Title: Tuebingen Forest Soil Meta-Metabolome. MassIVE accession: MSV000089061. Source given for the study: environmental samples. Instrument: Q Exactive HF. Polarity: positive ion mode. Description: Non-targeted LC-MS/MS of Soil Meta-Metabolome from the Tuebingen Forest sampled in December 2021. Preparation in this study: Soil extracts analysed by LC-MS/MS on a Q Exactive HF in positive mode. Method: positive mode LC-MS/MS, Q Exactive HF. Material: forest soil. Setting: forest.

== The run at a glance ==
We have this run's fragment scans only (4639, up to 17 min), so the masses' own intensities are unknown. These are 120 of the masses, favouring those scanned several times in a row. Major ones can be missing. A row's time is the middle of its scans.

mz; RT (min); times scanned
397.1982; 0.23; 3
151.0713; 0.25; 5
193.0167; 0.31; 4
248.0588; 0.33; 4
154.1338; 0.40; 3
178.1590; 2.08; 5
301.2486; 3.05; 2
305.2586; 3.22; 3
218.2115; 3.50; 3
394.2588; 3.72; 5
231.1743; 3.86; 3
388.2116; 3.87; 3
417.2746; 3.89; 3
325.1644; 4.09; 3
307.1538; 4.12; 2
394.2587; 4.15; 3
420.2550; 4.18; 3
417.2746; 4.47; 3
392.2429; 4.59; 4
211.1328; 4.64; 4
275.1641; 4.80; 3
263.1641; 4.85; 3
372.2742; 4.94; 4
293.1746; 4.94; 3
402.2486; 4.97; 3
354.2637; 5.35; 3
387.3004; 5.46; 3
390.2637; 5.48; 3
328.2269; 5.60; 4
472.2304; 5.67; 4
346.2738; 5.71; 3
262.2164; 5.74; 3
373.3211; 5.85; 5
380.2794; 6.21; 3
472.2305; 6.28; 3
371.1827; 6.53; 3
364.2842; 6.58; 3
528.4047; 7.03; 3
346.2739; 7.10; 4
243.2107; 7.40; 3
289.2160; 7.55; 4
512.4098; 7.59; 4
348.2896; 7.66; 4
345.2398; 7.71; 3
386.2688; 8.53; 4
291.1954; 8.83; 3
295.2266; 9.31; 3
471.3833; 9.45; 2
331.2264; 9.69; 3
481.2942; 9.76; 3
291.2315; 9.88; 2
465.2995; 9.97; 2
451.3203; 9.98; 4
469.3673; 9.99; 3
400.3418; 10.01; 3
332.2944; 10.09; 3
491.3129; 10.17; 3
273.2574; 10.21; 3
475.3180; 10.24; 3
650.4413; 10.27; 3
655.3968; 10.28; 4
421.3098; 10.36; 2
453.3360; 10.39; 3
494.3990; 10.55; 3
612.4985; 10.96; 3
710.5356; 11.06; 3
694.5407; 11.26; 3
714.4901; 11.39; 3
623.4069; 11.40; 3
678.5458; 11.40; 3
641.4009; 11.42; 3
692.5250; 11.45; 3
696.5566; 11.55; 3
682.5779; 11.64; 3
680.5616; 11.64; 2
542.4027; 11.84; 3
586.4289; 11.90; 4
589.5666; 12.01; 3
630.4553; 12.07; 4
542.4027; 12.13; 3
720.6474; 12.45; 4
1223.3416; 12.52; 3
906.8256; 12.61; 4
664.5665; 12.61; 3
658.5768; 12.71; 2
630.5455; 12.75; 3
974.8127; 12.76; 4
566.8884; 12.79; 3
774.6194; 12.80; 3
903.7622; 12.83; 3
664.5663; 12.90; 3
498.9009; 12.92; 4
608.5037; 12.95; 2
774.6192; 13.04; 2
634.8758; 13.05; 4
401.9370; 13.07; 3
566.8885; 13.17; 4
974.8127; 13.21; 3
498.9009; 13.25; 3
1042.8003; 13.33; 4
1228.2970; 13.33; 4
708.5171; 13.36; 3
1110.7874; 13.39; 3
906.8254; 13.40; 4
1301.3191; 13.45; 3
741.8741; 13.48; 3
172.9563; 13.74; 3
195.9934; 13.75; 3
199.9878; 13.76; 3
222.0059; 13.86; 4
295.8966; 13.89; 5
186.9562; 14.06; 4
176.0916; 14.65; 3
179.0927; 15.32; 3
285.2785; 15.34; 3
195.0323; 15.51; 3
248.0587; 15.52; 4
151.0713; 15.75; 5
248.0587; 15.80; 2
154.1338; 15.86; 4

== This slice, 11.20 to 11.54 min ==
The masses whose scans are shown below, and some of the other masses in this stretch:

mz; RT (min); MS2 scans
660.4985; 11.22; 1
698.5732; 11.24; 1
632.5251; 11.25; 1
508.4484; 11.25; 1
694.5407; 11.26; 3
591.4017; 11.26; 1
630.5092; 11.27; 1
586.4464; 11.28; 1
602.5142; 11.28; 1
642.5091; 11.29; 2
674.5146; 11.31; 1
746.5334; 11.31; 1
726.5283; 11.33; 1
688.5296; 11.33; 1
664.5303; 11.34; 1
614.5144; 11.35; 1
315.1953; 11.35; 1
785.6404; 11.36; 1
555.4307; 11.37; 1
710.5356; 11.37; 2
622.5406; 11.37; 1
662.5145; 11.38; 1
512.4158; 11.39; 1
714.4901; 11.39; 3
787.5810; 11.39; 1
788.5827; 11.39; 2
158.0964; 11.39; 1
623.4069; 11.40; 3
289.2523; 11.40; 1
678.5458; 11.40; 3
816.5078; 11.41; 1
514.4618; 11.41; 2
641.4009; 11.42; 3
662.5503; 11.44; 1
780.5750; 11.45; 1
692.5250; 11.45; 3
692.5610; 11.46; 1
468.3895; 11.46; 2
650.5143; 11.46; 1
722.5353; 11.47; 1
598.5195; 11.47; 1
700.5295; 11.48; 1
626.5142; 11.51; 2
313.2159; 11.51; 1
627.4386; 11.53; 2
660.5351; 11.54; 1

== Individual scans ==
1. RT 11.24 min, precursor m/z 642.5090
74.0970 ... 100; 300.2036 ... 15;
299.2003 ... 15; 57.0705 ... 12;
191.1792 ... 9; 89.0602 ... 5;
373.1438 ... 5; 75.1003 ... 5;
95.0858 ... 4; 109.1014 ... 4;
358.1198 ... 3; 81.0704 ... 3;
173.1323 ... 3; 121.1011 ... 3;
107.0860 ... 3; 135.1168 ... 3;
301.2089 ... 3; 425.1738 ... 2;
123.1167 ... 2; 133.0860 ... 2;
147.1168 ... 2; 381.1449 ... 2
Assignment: The ion is C40H68NO5+. Confidence 0.97.
Annotated peaks: 299.2003 C20H27O2+; 191.1792 C14H23+; 95.0858 C7H11+; 57.0705 C4H9+

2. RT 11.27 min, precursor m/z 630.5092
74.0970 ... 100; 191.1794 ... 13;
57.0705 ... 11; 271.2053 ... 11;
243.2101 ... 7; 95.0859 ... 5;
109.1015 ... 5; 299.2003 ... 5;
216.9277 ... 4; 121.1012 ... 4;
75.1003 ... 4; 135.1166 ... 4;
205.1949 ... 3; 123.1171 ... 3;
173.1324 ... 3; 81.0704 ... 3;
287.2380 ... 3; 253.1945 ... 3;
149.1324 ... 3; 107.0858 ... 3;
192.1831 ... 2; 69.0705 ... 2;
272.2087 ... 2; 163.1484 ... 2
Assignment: The ion is C39H68NO5+. Confidence 0.99.
Annotated peaks: 299.2003 C20H27O2+; 271.2053 C19H27O+; 243.2101 C18H27+; 191.1794 C14H23+; 109.1015 C8H13+; 95.0859 C7H11+; 57.0705 C4H9+

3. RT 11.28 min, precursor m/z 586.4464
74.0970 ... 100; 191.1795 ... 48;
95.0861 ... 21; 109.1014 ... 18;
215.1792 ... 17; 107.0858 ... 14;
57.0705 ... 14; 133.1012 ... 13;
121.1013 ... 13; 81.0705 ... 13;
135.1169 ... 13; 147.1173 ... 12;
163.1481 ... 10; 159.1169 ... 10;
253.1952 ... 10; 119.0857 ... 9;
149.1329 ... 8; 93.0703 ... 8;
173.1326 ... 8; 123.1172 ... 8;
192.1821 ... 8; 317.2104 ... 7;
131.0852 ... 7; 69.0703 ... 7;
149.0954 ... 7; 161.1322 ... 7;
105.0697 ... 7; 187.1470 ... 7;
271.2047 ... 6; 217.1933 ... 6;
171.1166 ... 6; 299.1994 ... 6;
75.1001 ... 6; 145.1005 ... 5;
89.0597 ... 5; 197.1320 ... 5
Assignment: The ion is C36H60NO5+. Confidence 1.00. Class: Prenol lipids.
Annotated peaks: 253.1952 C19H25+; 215.1792 C16H23+; 197.1320 C15H17+; 191.1795 C14H23+; 171.1166 C13H15+; 163.1481 C12H19+; 161.1322 C12H17+; 149.1329 C11H17+; 149.0954 C10H13O+; 119.0857 C9H11+; 109.1014 C8H13+; 107.0858 C8H11+; 105.0697 C8H9+; 95.0861 C7H11+; 93.0703 C7H9+; 81.0705 C6H9+; 69.0703 C5H9+; 57.0705 C4H9+

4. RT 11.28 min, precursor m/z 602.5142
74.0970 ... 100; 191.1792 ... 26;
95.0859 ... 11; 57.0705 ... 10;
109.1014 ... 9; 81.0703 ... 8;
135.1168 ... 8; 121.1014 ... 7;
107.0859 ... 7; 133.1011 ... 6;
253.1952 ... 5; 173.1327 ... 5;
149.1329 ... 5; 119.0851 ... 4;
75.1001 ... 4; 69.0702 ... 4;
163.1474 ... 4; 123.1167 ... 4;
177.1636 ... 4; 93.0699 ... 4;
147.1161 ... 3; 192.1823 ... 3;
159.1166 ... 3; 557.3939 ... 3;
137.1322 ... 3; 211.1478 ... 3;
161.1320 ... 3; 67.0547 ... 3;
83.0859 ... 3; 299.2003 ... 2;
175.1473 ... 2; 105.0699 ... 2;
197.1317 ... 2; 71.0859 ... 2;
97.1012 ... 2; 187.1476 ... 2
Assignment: The ion is C38H68NO4+. Confidence 0.99.
Annotated peaks: 253.1952 C19H25+; 191.1792 C14H23+; 149.1329 C11H17+; 119.0851 C9H11+; 109.1014 C8H13+; 107.0859 C8H11+; 95.0859 C7H11+; 81.0703 C6H9+; 69.0702 C5H9+; 57.0705 C4H9+

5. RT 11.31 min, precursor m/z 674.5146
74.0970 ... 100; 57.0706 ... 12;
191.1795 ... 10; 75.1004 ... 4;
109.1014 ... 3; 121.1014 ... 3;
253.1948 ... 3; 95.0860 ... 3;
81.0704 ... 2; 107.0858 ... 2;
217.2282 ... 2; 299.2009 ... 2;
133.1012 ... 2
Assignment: Ranked ion formulas (unconfirmed): C44H68NO4+, score 0.52. If C44H68NO4+: fragments: 191.1795 C14H23+, 74.0970 C4H12N+, 57.0706 C4H9+.

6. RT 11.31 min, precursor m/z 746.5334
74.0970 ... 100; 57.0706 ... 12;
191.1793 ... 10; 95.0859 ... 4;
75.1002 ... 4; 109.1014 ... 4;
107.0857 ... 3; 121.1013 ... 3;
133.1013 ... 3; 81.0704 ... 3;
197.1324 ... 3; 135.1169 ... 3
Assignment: Ranked ion formulas (unconfirmed): C40H77NO9P+, score 0.57. The first would be C40H76NO9P as [M+H]+. If C40H77NO9P+: assigned product ions: 191.1793 C14H23+, 95.0859 C7H11+, 74.0970 C4H12N+, 57.0706 C4H9+.

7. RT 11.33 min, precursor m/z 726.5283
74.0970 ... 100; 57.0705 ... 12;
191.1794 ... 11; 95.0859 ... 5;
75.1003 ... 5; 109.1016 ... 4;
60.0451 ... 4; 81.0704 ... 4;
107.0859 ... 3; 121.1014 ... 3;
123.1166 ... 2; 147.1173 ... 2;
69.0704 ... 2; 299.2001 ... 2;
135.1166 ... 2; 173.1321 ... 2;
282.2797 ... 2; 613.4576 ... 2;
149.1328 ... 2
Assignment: Fragments with one fitting formula: 95.0859 C7H11+, 74.0970 C4H12N+.

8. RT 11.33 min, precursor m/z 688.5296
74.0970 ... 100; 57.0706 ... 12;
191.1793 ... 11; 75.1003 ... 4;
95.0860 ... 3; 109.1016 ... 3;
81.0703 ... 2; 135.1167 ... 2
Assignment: Ranked ion formulas (unconfirmed): C45H70NO4+, score 0.64. If C45H70NO4+: assigned product ions: 191.1793 C14H23+, 57.0706 C4H9+.

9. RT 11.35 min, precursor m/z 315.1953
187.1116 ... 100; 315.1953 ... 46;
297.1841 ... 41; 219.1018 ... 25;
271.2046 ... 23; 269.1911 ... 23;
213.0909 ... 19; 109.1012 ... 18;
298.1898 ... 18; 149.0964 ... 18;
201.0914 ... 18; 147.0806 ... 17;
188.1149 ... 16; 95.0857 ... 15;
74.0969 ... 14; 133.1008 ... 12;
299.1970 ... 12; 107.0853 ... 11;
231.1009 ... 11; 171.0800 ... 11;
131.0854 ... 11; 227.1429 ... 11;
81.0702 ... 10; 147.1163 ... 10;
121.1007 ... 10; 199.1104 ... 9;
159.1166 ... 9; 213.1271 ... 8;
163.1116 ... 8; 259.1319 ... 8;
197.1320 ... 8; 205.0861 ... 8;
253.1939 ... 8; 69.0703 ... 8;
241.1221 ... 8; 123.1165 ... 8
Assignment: C20H27O3+; most likely C20H26O3 as [M+H]+. No structure assigned. Confidence 0.84.
Annotated peaks: 315.1953 precursor; 269.1911 C19H25O+; 241.1221 C16H17O2+; 227.1429 C16H19O+; 219.1018 C13H15O3+; 213.1271 C15H17O+; 213.0909 C14H13O2+; 205.0861 C12H13O3+; 201.0914 C13H13O2+; 197.1320 C15H17+; 187.1116 C13H15O+; 171.0800 C12H11O+; 163.1116 C11H15O+; 149.0964 C10H13O+; 147.0806 C10H11O+; 109.1012 C8H13+; 107.0853 C8H11+; 95.0857 C7H11+; 81.0702 C6H9+; 69.0703 C5H9+
Ranked candidates for C20H26O3 [M+H]+: CC(C)c1ccc2c(c1)C(=O)CC1C(C)(C(=O)O)CCCC21C, p=7%; 12-Oxograndiflorenic acid, C=C1CC23CCC4C(C)(C(=O)O)CCCC4(C)C2=CC(=O)C1C3, p=4%; none of these, p=89%

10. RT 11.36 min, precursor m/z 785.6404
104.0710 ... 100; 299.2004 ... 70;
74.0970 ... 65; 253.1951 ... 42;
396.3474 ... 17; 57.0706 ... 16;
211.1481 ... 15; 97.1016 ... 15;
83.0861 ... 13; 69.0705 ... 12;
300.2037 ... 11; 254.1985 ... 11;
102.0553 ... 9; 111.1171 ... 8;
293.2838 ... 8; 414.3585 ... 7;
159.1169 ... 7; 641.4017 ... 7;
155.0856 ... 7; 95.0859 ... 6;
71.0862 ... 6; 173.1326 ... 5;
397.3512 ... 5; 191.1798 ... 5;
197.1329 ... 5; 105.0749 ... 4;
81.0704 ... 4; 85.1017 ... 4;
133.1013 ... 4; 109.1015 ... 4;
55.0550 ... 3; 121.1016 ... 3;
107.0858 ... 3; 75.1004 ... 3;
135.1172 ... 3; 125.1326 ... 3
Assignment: Fragments with one fitting formula: 155.0856 C12H11+, 111.1171 C8H15+, 104.0710 C4H10NO2+, 102.0553 C4H8NO2+, 97.1016 C7H13+, 95.0859 C7H11+, 83.0861 C6H11+.

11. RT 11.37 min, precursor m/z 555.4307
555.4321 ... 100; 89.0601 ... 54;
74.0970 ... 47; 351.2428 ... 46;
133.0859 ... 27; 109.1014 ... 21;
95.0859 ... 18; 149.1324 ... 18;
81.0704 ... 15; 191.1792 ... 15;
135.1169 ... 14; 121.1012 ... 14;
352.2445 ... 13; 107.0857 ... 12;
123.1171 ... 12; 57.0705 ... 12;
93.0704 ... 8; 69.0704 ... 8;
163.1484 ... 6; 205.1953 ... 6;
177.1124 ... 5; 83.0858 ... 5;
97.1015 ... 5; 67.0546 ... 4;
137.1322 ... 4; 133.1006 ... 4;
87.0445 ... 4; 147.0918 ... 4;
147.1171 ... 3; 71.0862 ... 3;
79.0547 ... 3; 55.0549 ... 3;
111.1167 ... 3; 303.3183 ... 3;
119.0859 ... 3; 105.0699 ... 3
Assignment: Fragments with one fitting formula: 163.1484 C12H19+, 149.1324 C11H17+, 147.0918 C9H11N2+, 119.0859 C9H11+, 111.1167 C8H15+, 109.1014 C8H13+, 107.0857 C8H11+, 105.0699 C8H9+, 97.1015 C7H13+, 95.0859 C7H11+, 93.0704 C7H9+, 89.0601 C4H9O2+, 87.0445 C4H7O2+, 83.0858 C6H11+, 81.0704 C6H9+, 79.0547 C6H7+, 74.0970 C4H12N+, 69.0704 C5H9+, 67.0546 C5H7+. Possible markers: 89.0601 (polyethylene glycol unit).

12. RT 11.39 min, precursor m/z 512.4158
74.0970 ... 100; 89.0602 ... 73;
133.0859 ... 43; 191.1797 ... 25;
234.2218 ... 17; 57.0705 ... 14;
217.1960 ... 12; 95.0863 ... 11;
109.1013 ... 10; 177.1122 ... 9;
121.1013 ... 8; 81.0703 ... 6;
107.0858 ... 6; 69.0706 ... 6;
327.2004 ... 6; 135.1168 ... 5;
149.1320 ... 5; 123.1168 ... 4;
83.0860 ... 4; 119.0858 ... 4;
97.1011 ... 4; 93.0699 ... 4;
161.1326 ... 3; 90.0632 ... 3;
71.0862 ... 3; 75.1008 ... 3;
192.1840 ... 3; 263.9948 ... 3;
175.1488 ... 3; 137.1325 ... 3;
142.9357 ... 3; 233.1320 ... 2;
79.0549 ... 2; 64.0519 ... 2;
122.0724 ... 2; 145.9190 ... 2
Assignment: Tentative composition C26H58NO8+. Confidence 0.89.
Annotated peaks: 234.2218 C16H28N+; 217.1960 C16H25+; 191.1797 C14H23+; 177.1122 C8H17O4+; 149.1320 C11H17+; 109.1013 C8H13+; 107.0858 C8H11+; 95.0863 C7H11+; 89.0602 C4H9O2+; 81.0703 C6H9+; 69.0706 C5H9+; 57.0705 C4H9+

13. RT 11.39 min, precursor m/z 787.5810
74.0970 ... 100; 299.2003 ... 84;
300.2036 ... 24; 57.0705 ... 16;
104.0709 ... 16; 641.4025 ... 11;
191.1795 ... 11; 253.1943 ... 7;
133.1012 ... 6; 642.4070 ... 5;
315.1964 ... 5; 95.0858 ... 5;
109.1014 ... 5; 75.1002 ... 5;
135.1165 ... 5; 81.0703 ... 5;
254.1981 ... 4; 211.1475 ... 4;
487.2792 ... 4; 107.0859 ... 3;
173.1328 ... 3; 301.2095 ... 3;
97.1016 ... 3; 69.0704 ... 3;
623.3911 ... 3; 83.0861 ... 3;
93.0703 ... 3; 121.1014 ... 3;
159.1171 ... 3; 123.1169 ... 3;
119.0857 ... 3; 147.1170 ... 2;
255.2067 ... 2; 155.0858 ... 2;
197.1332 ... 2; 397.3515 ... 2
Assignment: Fragments with one fitting formula: 109.1014 C8H13+, 104.0709 C4H10NO2+, 95.0858 C7H11+, 74.0970 C4H12N+.

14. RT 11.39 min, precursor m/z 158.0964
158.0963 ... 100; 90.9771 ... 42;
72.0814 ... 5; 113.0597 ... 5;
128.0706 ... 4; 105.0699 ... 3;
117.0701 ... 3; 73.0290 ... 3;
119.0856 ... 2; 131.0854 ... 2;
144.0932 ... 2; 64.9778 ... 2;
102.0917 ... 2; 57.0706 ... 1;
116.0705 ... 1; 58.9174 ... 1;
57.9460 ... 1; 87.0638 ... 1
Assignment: Tentative composition C11H12N+. May be an in-source fragment.

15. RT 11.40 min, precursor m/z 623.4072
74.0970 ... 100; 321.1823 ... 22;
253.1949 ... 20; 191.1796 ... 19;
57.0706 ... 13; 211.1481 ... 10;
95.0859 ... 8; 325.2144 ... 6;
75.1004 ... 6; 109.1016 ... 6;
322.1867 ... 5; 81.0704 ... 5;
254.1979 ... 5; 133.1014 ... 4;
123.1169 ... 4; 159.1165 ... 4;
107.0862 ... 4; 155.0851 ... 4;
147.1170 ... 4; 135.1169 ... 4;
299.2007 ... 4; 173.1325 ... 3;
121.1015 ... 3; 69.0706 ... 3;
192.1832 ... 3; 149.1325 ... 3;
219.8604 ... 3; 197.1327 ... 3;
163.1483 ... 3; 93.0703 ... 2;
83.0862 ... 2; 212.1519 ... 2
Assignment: Fragments with one fitting formula: 109.1016 C8H13+, 95.0859 C7H11+, 74.0970 C4H12N+.

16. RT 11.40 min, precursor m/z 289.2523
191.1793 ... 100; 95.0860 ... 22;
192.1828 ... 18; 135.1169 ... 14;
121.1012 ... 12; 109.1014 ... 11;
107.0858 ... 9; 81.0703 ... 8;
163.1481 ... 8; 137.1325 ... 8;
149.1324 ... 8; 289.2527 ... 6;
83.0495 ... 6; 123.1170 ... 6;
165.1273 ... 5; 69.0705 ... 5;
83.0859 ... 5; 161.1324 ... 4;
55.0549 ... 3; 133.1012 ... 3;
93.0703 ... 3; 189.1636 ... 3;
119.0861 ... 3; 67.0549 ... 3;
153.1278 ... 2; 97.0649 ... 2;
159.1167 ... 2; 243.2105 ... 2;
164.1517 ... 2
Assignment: The ion is C20H33O+. Confidence 1.00.
Annotated peaks: 289.2527 precursor; 191.1793 C14H23+; 165.1273 C11H17O+; 163.1481 C12H19+; 149.1324 C11H17+; 137.1325 C10H17+; 109.1014 C8H13+; 107.0858 C8H11+; 95.0860 C7H11+; 83.0859 C6H11+; 83.0495 C5H7O+; 81.0703 C6H9+; 69.0705 C5H9+

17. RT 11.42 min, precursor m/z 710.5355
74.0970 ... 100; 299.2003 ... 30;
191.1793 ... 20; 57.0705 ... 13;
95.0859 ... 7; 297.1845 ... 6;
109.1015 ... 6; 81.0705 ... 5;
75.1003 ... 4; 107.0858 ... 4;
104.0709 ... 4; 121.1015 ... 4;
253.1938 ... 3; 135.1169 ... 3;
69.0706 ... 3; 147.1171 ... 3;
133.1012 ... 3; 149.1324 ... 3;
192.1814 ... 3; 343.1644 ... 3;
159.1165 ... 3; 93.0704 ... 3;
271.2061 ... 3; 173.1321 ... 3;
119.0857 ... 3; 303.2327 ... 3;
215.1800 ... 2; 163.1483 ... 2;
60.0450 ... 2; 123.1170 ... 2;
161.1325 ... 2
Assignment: Tentative composition C44H72NO6+. Confidence 0.59.
Annotated peaks: 299.2003 C20H27O2+; 297.1845 C20H25O2+; 191.1793 C14H23+; 109.1015 C8H13+; 95.0859 C7H11+; 81.0705 C6H9+; 57.0705 C4H9+

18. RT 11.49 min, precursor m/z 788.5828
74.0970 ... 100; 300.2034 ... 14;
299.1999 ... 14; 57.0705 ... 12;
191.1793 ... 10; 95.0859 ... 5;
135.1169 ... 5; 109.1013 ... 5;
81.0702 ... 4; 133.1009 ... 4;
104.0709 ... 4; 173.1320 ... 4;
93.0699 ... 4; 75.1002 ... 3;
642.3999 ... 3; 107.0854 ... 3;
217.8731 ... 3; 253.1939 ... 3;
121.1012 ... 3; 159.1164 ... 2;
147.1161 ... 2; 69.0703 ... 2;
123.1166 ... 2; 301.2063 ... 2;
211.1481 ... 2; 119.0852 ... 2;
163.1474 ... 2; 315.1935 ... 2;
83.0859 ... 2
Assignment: Fragments with one fitting formula: 95.0859 C7H11+, 74.0970 C4H12N+.

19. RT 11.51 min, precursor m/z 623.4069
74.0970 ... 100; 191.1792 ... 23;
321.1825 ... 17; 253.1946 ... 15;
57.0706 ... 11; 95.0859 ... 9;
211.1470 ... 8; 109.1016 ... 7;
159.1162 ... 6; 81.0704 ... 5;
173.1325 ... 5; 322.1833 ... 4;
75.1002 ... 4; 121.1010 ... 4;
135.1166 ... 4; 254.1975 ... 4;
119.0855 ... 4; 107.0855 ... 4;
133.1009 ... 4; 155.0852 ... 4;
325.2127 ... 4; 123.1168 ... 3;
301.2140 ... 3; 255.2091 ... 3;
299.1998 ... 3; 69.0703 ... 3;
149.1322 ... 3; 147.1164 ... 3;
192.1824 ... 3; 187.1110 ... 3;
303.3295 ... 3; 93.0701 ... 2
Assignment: Fragments with one fitting formula: 109.1016 C8H13+, 95.0859 C7H11+, 74.0970 C4H12N+.

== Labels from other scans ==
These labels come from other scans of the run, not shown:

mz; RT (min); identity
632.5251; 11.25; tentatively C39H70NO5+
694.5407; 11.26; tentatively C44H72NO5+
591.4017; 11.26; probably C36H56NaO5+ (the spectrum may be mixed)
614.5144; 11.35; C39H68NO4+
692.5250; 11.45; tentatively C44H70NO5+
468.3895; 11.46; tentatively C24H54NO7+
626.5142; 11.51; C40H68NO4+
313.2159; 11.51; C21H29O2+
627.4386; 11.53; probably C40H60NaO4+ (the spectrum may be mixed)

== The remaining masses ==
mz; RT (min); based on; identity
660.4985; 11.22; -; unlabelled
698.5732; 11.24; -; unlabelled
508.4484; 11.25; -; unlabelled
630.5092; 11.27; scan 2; C39H68NO5+
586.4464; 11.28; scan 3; C36H60NO5+
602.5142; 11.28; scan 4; C38H68NO4+
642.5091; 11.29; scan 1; C40H68NO5+
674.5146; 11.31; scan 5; unlabelled
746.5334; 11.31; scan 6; unlabelled
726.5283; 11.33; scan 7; unlabelled
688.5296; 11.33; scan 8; unlabelled
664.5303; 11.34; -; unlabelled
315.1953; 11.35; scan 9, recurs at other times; probably C20H26O3 [M+H]+ (perhaps background, or a peak's tail)
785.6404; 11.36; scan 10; unlabelled
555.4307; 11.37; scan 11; unlabelled
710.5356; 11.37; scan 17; tentatively C44H72NO6+
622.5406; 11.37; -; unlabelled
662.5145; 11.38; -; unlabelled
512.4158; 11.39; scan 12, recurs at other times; tentatively C26H58NO8+ (perhaps background, or a peak's tail)
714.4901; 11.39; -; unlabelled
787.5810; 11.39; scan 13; unlabelled
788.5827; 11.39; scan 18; unlabelled
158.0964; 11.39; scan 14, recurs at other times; tentatively C11H12N+ (perhaps background, or a peak's tail)
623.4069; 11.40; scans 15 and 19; unlabelled
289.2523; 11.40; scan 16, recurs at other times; C20H33O+ (perhaps background, or a peak's tail)
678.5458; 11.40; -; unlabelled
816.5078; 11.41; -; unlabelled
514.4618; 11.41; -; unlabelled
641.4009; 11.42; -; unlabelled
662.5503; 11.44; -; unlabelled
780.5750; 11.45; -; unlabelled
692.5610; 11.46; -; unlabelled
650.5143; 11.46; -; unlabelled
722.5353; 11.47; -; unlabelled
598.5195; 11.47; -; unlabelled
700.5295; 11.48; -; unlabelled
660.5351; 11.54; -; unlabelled